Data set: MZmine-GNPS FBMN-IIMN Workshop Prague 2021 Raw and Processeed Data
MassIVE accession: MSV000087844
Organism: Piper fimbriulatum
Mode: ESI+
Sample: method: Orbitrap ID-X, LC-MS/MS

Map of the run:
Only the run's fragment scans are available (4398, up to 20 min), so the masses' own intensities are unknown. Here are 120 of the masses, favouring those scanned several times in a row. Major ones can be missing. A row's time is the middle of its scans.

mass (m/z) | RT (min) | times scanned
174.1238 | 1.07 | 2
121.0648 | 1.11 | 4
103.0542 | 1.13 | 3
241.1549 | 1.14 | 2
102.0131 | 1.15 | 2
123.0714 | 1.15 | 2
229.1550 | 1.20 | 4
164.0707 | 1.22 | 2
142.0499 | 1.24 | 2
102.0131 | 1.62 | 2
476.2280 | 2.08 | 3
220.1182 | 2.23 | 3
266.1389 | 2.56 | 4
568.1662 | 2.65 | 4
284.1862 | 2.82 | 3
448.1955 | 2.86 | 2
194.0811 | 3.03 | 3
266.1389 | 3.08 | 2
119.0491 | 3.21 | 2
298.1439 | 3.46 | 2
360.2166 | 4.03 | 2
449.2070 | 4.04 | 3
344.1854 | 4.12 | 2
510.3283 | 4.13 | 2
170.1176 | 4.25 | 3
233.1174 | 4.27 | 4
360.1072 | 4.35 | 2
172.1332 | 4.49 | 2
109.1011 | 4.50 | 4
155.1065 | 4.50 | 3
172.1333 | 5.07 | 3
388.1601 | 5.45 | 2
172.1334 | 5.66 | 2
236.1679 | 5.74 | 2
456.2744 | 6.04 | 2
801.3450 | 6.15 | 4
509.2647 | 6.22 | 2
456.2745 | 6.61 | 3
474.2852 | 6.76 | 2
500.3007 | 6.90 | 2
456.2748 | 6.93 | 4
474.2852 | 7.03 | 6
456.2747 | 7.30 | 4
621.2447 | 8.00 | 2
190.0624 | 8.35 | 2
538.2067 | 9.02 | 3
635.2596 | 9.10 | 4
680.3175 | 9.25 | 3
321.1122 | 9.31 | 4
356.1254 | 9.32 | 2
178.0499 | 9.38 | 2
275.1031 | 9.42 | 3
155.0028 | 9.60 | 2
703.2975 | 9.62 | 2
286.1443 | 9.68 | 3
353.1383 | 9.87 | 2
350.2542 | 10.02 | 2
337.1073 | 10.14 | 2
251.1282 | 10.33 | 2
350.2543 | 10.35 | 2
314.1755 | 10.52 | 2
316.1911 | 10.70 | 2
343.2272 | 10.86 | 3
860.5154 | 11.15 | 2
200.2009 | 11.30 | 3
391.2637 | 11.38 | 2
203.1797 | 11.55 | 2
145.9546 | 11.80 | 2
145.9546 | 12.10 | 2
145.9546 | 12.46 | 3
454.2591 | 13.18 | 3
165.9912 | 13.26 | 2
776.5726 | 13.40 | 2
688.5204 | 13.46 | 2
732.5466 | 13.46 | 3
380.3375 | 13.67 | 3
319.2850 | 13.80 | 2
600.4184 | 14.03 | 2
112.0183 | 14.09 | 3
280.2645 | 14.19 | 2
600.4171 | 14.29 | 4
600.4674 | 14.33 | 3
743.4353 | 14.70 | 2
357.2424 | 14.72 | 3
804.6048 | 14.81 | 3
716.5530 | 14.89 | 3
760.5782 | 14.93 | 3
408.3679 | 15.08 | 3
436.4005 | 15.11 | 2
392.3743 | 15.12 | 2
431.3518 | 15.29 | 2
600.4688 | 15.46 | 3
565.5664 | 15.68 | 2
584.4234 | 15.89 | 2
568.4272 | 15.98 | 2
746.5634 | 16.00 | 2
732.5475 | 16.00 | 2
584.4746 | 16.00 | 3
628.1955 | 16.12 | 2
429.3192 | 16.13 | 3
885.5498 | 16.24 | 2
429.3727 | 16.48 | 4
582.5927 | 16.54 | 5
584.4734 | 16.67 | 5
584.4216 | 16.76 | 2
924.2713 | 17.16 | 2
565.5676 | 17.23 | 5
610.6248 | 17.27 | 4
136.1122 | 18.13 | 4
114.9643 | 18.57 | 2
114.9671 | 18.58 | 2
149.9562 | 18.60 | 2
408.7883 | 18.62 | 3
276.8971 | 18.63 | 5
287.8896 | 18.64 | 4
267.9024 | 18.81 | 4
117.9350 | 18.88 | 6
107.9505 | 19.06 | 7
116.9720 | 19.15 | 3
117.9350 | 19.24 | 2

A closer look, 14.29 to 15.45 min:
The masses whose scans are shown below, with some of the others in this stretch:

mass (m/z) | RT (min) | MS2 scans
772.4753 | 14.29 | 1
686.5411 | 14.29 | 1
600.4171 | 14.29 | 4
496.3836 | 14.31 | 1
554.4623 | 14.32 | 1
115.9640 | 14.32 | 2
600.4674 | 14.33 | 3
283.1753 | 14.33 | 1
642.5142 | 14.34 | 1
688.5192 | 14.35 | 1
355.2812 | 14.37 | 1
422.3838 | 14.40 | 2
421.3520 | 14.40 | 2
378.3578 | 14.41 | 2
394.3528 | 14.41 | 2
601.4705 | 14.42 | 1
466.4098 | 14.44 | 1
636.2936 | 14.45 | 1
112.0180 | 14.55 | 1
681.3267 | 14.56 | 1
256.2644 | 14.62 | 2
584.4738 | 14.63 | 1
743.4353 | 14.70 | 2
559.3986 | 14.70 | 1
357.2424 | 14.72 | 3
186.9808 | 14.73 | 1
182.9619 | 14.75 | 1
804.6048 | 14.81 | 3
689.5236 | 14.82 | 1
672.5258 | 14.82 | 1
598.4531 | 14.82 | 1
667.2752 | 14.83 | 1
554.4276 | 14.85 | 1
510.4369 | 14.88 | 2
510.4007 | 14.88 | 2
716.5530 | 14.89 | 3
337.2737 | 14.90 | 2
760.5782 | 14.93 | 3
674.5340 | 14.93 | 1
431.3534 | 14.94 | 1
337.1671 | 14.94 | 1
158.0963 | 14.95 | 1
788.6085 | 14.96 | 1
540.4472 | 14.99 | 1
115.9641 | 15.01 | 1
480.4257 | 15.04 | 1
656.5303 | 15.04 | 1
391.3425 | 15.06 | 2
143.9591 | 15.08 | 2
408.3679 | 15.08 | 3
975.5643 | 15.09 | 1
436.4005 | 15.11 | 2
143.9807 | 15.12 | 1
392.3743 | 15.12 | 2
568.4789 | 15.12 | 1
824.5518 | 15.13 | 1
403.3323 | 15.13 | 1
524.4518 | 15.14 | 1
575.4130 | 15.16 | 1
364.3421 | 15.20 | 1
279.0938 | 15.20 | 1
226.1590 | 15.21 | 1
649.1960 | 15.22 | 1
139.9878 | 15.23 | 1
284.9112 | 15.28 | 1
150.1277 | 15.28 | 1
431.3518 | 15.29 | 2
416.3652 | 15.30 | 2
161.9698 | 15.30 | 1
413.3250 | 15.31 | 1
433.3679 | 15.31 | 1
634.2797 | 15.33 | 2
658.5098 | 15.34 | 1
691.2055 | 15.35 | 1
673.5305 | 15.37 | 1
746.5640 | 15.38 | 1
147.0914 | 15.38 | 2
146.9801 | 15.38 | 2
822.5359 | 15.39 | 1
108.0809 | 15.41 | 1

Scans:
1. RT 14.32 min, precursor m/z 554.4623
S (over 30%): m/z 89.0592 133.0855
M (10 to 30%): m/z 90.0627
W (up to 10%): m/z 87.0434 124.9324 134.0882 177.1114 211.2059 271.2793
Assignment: Best ion formula, uncertain: C29H64NO8+.
Annotated peaks: m/z 87.0434 C4H7O2+; m/z 211.2059 C14H27O+

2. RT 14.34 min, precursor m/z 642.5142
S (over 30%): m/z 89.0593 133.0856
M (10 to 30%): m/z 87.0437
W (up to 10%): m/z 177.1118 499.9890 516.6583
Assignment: C33H72NO10+; most likely C33H68O10 as [M+NH4]+. No structure assigned.
Annotated peaks: m/z 87.0437 C4H7O2+; m/z 89.0593 C4H9O2+; m/z 133.0856 C6H13O3+; m/z 177.1118 C8H17O4+
Structure candidates for C33H68O10 [M+NH4]+, most likely first: 0.46 CCCCCCCCCCCCCCCOCCOCCOCCOCCOCCOCCOCCOCCOCCO; 0.03 CCCCCCCCCCCCCC(C)OCCOCCOCCOCCOCCOCCOCCOCCOCCO (in silico); 0.51 other

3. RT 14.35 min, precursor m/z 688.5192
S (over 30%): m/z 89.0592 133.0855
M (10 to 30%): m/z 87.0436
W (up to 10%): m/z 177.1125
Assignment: C34H74NO12+; most likely C34H70O12 as [M+NH4]+. No structure assigned. Likely class: Organooxygen compounds.
Annotated peaks: m/z 87.0436 C4H7O2+; m/z 89.0592 C4H9O2+; m/z 133.0855 C6H13O3+; m/z 177.1125 C8H17O4+
Structure candidates for C34H70O12 [M+NH4]+, most likely first: 0.36 CCCCCCCCCCCCOCCOCCOCCOCCOCCOCCOCCOCCOCCOCCOCCO; 0.04 CCCCCCCCCCC(C)OCCOCCOCCOCCOCCOCCOCCOCCOCCOCCOCCO (in silico); 0.60 other

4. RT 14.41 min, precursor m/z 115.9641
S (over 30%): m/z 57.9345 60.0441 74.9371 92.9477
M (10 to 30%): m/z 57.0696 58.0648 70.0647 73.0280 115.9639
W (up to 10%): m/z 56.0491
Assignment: Probably not a sample metabolite as such: nickel adduct ion, NiC2H4NO+.

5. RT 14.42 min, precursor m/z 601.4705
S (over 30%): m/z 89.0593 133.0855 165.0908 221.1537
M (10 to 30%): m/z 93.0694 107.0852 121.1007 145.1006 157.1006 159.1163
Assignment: [M+NH4]+ of C30H62O10; probably Polidocanol, CCCCCCCCCCCCOCCOCCOCCOCCOCCOCCOCCOCCOCCO or a near isomer. The selected precursor is its M+1 isotope peak.

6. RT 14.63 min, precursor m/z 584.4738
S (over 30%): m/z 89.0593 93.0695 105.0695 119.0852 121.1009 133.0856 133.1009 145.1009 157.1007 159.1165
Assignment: [M+NH4]+ of C30H62O9; a weak lead is CCCCCCCCCCCCCCOCCOCCOCCOCCOCCOCCOCCOCCO or something close to it. Likely class: Organooxygen compounds. This scan alone may not settle the call.
Annotated peaks: m/z 89.0593 C4H9O2+; m/z 93.0695 C7H9+; m/z 105.0695 C8H9+; m/z 119.0852 C9H11+; m/z 121.1009 C9H13+; m/z 133.0856 C6H13O3+; m/z 133.1009 C10H13+; m/z 145.1009 C11H13+; m/z 157.1007 C12H13+; m/z 159.1165 C12H15+

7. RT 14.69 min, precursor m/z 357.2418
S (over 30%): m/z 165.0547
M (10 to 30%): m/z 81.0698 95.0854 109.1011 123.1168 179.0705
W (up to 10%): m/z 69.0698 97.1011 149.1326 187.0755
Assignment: C23H33O3+; most likely C23H32O3 as [M+H]+. No structure assigned.
Annotated peaks: m/z 69.0698 C5H9+; m/z 81.0698 C6H9+; m/z 95.0854 C7H11+; m/z 109.1011 C8H13+; m/z 123.1168 C9H15+; m/z 149.1326 C11H17+; m/z 165.0547 C9H9O3+ (loss of C14H24); m/z 179.0705 C10H11O3+ (loss of C13H22)

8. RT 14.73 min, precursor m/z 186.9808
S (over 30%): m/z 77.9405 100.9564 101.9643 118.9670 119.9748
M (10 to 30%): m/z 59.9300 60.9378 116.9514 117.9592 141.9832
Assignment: Likely inorganic or metal-containing ion.

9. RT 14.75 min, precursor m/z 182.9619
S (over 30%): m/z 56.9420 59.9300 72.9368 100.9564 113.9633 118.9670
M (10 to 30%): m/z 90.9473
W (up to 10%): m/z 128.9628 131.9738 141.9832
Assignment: Likely inorganic or metal-containing ion.

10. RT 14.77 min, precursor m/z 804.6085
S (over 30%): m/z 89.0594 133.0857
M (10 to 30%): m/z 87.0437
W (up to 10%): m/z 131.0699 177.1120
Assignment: Fragments with one fitting formula: 133.0857 C6H13O3+, 131.0699 C6H11O3+, 89.0594 C4H9O2+, 87.0437 C4H7O2+. Often a marker: 133.0857 (polyethylene glycol unit), 89.0594 (polyethylene glycol unit); isomers are possible. No formula scored well. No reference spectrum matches.

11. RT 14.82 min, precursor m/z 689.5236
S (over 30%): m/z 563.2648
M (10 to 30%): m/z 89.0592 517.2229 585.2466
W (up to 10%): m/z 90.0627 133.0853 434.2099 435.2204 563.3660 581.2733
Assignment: Fragments with one fitting formula: 133.0853 C6H13O3+, 89.0592 C4H9O2+. Often a marker: 89.0592 (polyethylene glycol unit); isomers are possible. No formula scored well. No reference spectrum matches.

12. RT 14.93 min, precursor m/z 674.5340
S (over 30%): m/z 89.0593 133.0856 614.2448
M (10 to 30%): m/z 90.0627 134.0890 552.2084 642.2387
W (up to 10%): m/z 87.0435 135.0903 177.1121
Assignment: Fragments with one fitting formula: 133.0856 C6H13O3+, 89.0593 C4H9O2+, 87.0435 C4H7O2+. Often a marker: 133.0856 (polyethylene glycol unit), 89.0593 (polyethylene glycol unit); isomers are possible. No formula scored well. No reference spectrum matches.

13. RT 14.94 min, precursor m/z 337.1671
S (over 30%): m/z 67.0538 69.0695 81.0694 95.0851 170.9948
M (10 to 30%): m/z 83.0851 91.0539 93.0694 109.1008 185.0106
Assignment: Fragments with one fitting formula: 109.1008 C8H13+, 95.0851 C7H11+, 93.0694 C7H9+, 91.0539 C7H7+, 83.0851 C6H11+, 81.0694 C6H9+, 69.0695 C5H9+, 67.0538 C5H7+. Often a marker: 91.0539 (benzyl or tropylium); isomers are possible. No formula scored well. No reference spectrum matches.

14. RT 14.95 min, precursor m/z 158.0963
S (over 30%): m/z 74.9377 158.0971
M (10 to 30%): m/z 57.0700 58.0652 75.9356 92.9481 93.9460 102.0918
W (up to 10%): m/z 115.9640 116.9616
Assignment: Best ion formula, uncertain: C11H12N+. This spectrum alone may not be enough to confirm it.

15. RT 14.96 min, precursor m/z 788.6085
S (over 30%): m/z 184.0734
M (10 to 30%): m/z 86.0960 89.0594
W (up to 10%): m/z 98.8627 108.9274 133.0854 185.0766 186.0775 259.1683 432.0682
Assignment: Fragments with one fitting formula: 133.0854 C6H13O3+, 89.0594 C4H9O2+, 86.0960 C5H12N+. Often a marker: 89.0594 (polyethylene glycol unit); isomers are possible. No formula scored well. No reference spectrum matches.

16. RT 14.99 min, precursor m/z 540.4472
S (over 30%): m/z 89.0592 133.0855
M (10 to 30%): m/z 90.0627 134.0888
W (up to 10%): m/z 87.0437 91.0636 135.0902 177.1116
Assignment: C28H62NO8+; most likely C28H58O8 as [M+NH4]+. No structure assigned. Likely class: Organooxygen compounds.
Annotated peaks: m/z 87.0437 C4H7O2+
Structure candidates for C28H58O8 [M+NH4]+, most likely first: 0.26 CCCCCCCCCCCCCCOCCOCCOCCOCCOCCOCCOCCO; 0.08 CCCCCCCCCCCCC(C)OCCOCCOCCOCCOCCOCCOCCO (in silico); 0.66 other

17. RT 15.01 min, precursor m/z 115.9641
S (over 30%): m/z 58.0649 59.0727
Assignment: Probably not a sample metabolite as such: nickel adduct ion, NiC2H4NO+. This scan alone may not settle the call.

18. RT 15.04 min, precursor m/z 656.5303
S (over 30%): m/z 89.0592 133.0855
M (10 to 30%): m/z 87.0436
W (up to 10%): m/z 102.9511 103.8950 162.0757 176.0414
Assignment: C34H74NO10+; most likely C34H70O10 as [M+NH4]+. No structure assigned.
Annotated peaks: m/z 87.0436 C4H7O2+; m/z 162.0757 C6H12NO4+
Structure candidates for C34H70O10 [M+NH4]+, most likely first: 0.42 CCCCCCCCCCCCCCCCOCCOCCOCCOCCOCCOCCOCCOCCOCCO; 0.58 other

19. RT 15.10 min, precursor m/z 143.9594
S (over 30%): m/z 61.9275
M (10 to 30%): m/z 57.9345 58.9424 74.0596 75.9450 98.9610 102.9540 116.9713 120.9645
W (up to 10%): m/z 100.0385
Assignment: Likely inorganic or metal-containing ion.

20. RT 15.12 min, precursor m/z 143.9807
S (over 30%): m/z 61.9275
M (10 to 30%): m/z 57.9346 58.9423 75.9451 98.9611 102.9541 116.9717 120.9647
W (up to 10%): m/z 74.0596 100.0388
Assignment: Likely inorganic or metal-containing ion.

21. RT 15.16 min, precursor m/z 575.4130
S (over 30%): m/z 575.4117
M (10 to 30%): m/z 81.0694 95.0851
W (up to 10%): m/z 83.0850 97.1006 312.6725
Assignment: Best ion formula, uncertain: C29H60NaO9+. Another ion of the same compound would help confirm this.
Annotated peaks: m/z 81.0694 C6H9+; m/z 83.0850 C6H11+; m/z 95.0851 C7H11+; m/z 97.1006 C7H13+; m/z 575.4117 C29H60NaO9+ precursor

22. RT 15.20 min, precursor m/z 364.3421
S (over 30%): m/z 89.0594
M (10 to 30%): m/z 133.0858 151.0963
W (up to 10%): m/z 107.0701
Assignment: [M+NH4]+ of C20H42O4; a weak lead is 2-[2-(2-tetradecoxyethoxy)ethoxy]ethanol, CCCCCCCCCCCCCCOCCOCCOCCO or something close to it. Likely class: Organooxygen compounds.
Annotated peaks: m/z 151.0963 C6H15O4+

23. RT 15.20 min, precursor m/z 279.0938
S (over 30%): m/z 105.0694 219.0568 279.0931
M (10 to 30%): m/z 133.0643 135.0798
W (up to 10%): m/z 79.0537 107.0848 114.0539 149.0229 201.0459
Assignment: Fragments with one fitting formula: 79.0537 C6H7+. No formula scored well. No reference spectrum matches.

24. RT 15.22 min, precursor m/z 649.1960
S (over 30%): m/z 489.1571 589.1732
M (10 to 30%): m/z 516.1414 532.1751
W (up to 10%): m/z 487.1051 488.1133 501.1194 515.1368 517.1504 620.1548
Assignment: Losses from the precursor: C2H4O2 to 589.1732. Ranked ion formulas (unconfirmed): C25H38NaO18+, score 0.33. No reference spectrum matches.

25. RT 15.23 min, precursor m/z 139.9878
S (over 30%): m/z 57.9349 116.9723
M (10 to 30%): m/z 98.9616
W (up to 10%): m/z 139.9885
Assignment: Likely inorganic or metal-containing ion.

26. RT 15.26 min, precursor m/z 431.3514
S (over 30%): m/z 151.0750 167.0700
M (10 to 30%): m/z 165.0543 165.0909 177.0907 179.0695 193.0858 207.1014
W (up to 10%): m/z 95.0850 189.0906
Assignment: C28H47O3+; most likely C28H46O3 as [M+H]+. No structure assigned.
Annotated peaks: m/z 95.0850 C7H11+; m/z 151.0750 C9H11O2+; m/z 165.0543 C9H9O3+; m/z 165.0909 C10H13O2+; m/z 167.0700 C9H11O3+; m/z 177.0907 C11H13O2+; m/z 179.0695 C10H11O3+; m/z 189.0906 C12H13O2+; m/z 193.0858 C11H13O3+; m/z 207.1014 C12H15O3+
Structure candidates for C28H46O3 [M+H]+, most likely first: 0.25 CC(=CCC1=C(O)C(C)=C(C)C(=O)C1=O)CCCC(C)CCCC(C)CCCC(C)C; 0.19 CC1=C(C)C2=C(CCC(C)(CCCC(C)CCCC(C)CCCC(C)C)O2)C(=O)C1=O; 0.03 2-hexadecyl-2,7,8-trimethyl-3,4-dihydrochromene-5,6-dione, CCCCCCCCCCCCCCCCC1(C)CCC2=C(O1)C(C)=C(C)C(=O)C2=O; 0.53 other

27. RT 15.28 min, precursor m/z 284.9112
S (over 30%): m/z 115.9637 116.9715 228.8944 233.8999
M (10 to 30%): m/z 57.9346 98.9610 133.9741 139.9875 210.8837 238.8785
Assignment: Likely inorganic or metal-containing ion.

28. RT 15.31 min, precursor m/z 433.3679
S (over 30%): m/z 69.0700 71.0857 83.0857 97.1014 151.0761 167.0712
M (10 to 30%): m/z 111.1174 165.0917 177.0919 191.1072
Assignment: Fragments with one fitting formula: 97.1014 C7H13+, 83.0857 C6H11+, 71.0857 C5H11+, 69.0700 C5H9+. No formula scored well. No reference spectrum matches.

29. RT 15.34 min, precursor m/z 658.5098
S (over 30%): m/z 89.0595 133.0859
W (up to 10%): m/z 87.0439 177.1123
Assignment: C33H72NO11+; most likely C33H68O11 as [M+NH4]+. No structure assigned. Likely class: Organooxygen compounds.
Annotated peaks: m/z 87.0439 C4H7O2+; m/z 89.0595 C4H9O2+; m/z 133.0859 C6H13O3+; m/z 177.1123 C8H17O4+
Structure candidates for C33H68O11 [M+NH4]+, most likely first: 0.12 C13-Alcohol-10-ethoxylate, CCCCCCCCCCCCCOCCOCCOCCOCCOCCOCCOCCOCCOCCOCCO; 0.12 CCCCCCCCCCCC(C)OCCOCCOCCOCCOCCOCCOCCOCCOCCOCCO; 0.05 CC(C)CCCCCCCCCCOCCOCCOCCOCCOCCOCCOCCOCCOCCOCCO; 0.71 other

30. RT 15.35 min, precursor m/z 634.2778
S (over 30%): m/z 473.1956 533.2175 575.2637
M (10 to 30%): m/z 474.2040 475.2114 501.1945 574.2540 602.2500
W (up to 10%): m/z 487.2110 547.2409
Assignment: Losses from the precursor: CH4O to 602.2500, C2H4O2 to 574.2540. No formula scored well. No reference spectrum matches.

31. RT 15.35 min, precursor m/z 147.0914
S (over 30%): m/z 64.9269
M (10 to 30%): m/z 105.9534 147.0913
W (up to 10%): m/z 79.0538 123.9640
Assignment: Best ion formula, uncertain: C9H11N2+. This spectrum alone may not be enough to confirm it. Much of the strong signal is not assigned to this ion.

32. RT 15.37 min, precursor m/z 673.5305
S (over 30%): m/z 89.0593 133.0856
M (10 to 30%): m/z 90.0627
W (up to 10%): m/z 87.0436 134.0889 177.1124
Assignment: Fragments with one fitting formula: 133.0856 C6H13O3+, 89.0593 C4H9O2+, 87.0436 C4H7O2+. Often a marker: 133.0856 (polyethylene glycol unit), 89.0593 (polyethylene glycol unit); isomers are possible. No formula scored well. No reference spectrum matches.

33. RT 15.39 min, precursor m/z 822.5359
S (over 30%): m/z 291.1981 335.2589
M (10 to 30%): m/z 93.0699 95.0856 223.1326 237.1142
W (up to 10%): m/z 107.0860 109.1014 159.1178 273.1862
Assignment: Best ion formula, uncertain: C45H76NO12+. This scan alone may not settle the call.
Annotated peaks: m/z 93.0699 C7H9+; m/z 95.0856 C7H11+; m/z 107.0860 C8H11+; m/z 109.1014 C8H13+; m/z 223.1326 C13H19O3+; m/z 237.1142 C16H15NO+•; m/z 291.1981 C21H25N+•; m/z 335.2589 C24H33N+•

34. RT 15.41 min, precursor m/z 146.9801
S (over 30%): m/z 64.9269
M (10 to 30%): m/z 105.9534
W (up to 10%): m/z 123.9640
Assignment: Likely inorganic or metal-containing ion. This scan alone may not settle the call.

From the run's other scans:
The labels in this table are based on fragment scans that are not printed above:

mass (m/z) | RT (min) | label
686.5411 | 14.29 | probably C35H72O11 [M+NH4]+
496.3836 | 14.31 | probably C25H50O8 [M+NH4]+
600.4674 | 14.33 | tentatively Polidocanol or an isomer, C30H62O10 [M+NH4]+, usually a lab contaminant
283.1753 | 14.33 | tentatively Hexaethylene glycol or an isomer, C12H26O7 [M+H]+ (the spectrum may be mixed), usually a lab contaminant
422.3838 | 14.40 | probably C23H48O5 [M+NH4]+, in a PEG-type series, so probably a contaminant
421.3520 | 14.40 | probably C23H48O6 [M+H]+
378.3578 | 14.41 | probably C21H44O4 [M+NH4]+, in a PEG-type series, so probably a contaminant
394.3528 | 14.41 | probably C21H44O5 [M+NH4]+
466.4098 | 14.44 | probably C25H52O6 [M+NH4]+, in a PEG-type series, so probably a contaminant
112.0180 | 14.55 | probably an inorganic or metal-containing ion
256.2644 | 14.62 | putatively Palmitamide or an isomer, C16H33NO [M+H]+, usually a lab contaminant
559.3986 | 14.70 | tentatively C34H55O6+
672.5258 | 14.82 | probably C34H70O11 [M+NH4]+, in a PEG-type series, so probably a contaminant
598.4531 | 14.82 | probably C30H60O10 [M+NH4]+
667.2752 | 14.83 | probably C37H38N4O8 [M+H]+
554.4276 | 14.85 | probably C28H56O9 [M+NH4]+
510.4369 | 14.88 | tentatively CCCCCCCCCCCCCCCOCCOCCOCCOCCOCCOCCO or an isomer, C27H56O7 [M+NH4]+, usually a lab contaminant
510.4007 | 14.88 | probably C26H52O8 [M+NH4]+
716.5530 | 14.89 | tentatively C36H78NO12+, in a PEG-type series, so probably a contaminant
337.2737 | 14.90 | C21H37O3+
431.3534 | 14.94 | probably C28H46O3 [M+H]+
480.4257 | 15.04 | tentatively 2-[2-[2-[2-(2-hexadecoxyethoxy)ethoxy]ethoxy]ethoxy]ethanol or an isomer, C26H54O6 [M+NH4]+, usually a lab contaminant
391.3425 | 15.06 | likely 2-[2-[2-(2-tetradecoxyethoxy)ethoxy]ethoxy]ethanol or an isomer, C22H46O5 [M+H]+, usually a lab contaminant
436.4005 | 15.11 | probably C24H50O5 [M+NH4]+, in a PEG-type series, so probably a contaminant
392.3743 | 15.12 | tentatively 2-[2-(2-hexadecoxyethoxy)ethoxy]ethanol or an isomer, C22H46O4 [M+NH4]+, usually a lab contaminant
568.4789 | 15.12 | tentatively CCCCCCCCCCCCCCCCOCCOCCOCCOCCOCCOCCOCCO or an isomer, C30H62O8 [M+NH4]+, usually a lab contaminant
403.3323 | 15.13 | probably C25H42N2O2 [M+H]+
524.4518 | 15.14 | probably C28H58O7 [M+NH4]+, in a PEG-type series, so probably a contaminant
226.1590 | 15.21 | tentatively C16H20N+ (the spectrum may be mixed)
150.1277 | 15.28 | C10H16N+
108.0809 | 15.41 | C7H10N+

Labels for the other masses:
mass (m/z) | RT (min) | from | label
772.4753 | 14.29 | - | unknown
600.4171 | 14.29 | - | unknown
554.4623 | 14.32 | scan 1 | tentatively C29H64NO8+, in a PEG-type series, so probably a contaminant
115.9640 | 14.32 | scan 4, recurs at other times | probably a nickel adduct ion (perhaps background, or a peak's tail)
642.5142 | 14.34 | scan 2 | probably C33H68O10 [M+NH4]+
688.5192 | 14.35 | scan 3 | probably C34H70O12 [M+NH4]+
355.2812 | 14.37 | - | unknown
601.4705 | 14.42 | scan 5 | perhaps an isotope peak of C30H66NO10+
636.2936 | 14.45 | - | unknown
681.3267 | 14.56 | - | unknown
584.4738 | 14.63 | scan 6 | tentatively CCCCCCCCCCCCCCOCCOCCOCCOCCOCCOCCOCCOCCO or an isomer, C30H62O9 [M+NH4]+, usually a lab contaminant
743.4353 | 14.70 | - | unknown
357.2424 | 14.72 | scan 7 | probably C23H32O3 [M+H]+
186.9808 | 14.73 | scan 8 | probably an inorganic or metal-containing ion
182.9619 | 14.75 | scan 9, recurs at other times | probably an inorganic or metal-containing ion (perhaps background, or a peak's tail)
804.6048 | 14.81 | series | probably a PEG-type polymer or detergent, one of a series with steps of C2H4O
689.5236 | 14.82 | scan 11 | unknown
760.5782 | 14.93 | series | probably a PEG-type polymer or detergent, one of a series with steps of C2H4O
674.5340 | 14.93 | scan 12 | unknown
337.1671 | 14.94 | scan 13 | unknown
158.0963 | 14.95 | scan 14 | tentatively C11H12N+
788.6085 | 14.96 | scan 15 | unknown
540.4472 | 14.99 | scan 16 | probably C28H58O8 [M+NH4]+
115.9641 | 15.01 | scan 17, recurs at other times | probably a nickel adduct ion (perhaps background, or a peak's tail)
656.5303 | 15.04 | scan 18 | probably C34H70O10 [M+NH4]+
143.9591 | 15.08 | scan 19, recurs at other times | probably an inorganic or metal-containing ion (perhaps background, or a peak's tail)
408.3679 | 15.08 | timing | probably [M+NH4]+ of the molecule that gives 391.3425 (C22H46O5), usually a lab contaminant
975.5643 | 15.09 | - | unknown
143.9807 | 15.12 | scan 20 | probably an inorganic or metal-containing ion
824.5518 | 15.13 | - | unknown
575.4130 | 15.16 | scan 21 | tentatively C29H60NaO9+
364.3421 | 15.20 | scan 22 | tentatively 2-[2-(2-tetradecoxyethoxy)ethoxy]ethanol or an isomer, C20H42O4 [M+NH4]+, usually a lab contaminant
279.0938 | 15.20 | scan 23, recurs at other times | unknown (perhaps background, or a peak's tail)
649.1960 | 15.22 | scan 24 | unknown
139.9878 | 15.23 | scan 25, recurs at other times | probably an inorganic or metal-containing ion (perhaps background, or a peak's tail)
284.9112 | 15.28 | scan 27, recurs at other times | probably an inorganic or metal-containing ion (perhaps background, or a peak's tail)
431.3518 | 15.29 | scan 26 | probably C28H46O3 [M+H]+
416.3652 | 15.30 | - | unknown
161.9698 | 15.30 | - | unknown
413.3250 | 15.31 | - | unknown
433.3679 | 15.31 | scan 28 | unknown
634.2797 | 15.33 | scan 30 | unknown
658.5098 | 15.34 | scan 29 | probably C33H68O11 [M+NH4]+
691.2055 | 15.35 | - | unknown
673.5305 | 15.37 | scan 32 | unknown
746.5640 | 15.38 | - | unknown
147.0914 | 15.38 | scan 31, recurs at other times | tentatively C9H11N2+ (the spectrum may be mixed) (perhaps background, or a peak's tail)
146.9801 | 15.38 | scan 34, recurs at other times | probably an inorganic or metal-containing ion (perhaps background, or a peak's tail)
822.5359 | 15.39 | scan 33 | tentatively C45H76NO12+

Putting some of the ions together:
- At 15.06 min, 2 masses probably come from one molecule, likely 2-[2-[2-(2-tetradecoxyethoxy)ethoxy]ethoxy]ethanol or an isomer (C22H46O5), usually a lab contaminant: 391.3425 [M+H]+ and 408.3679 [M+NH4]+.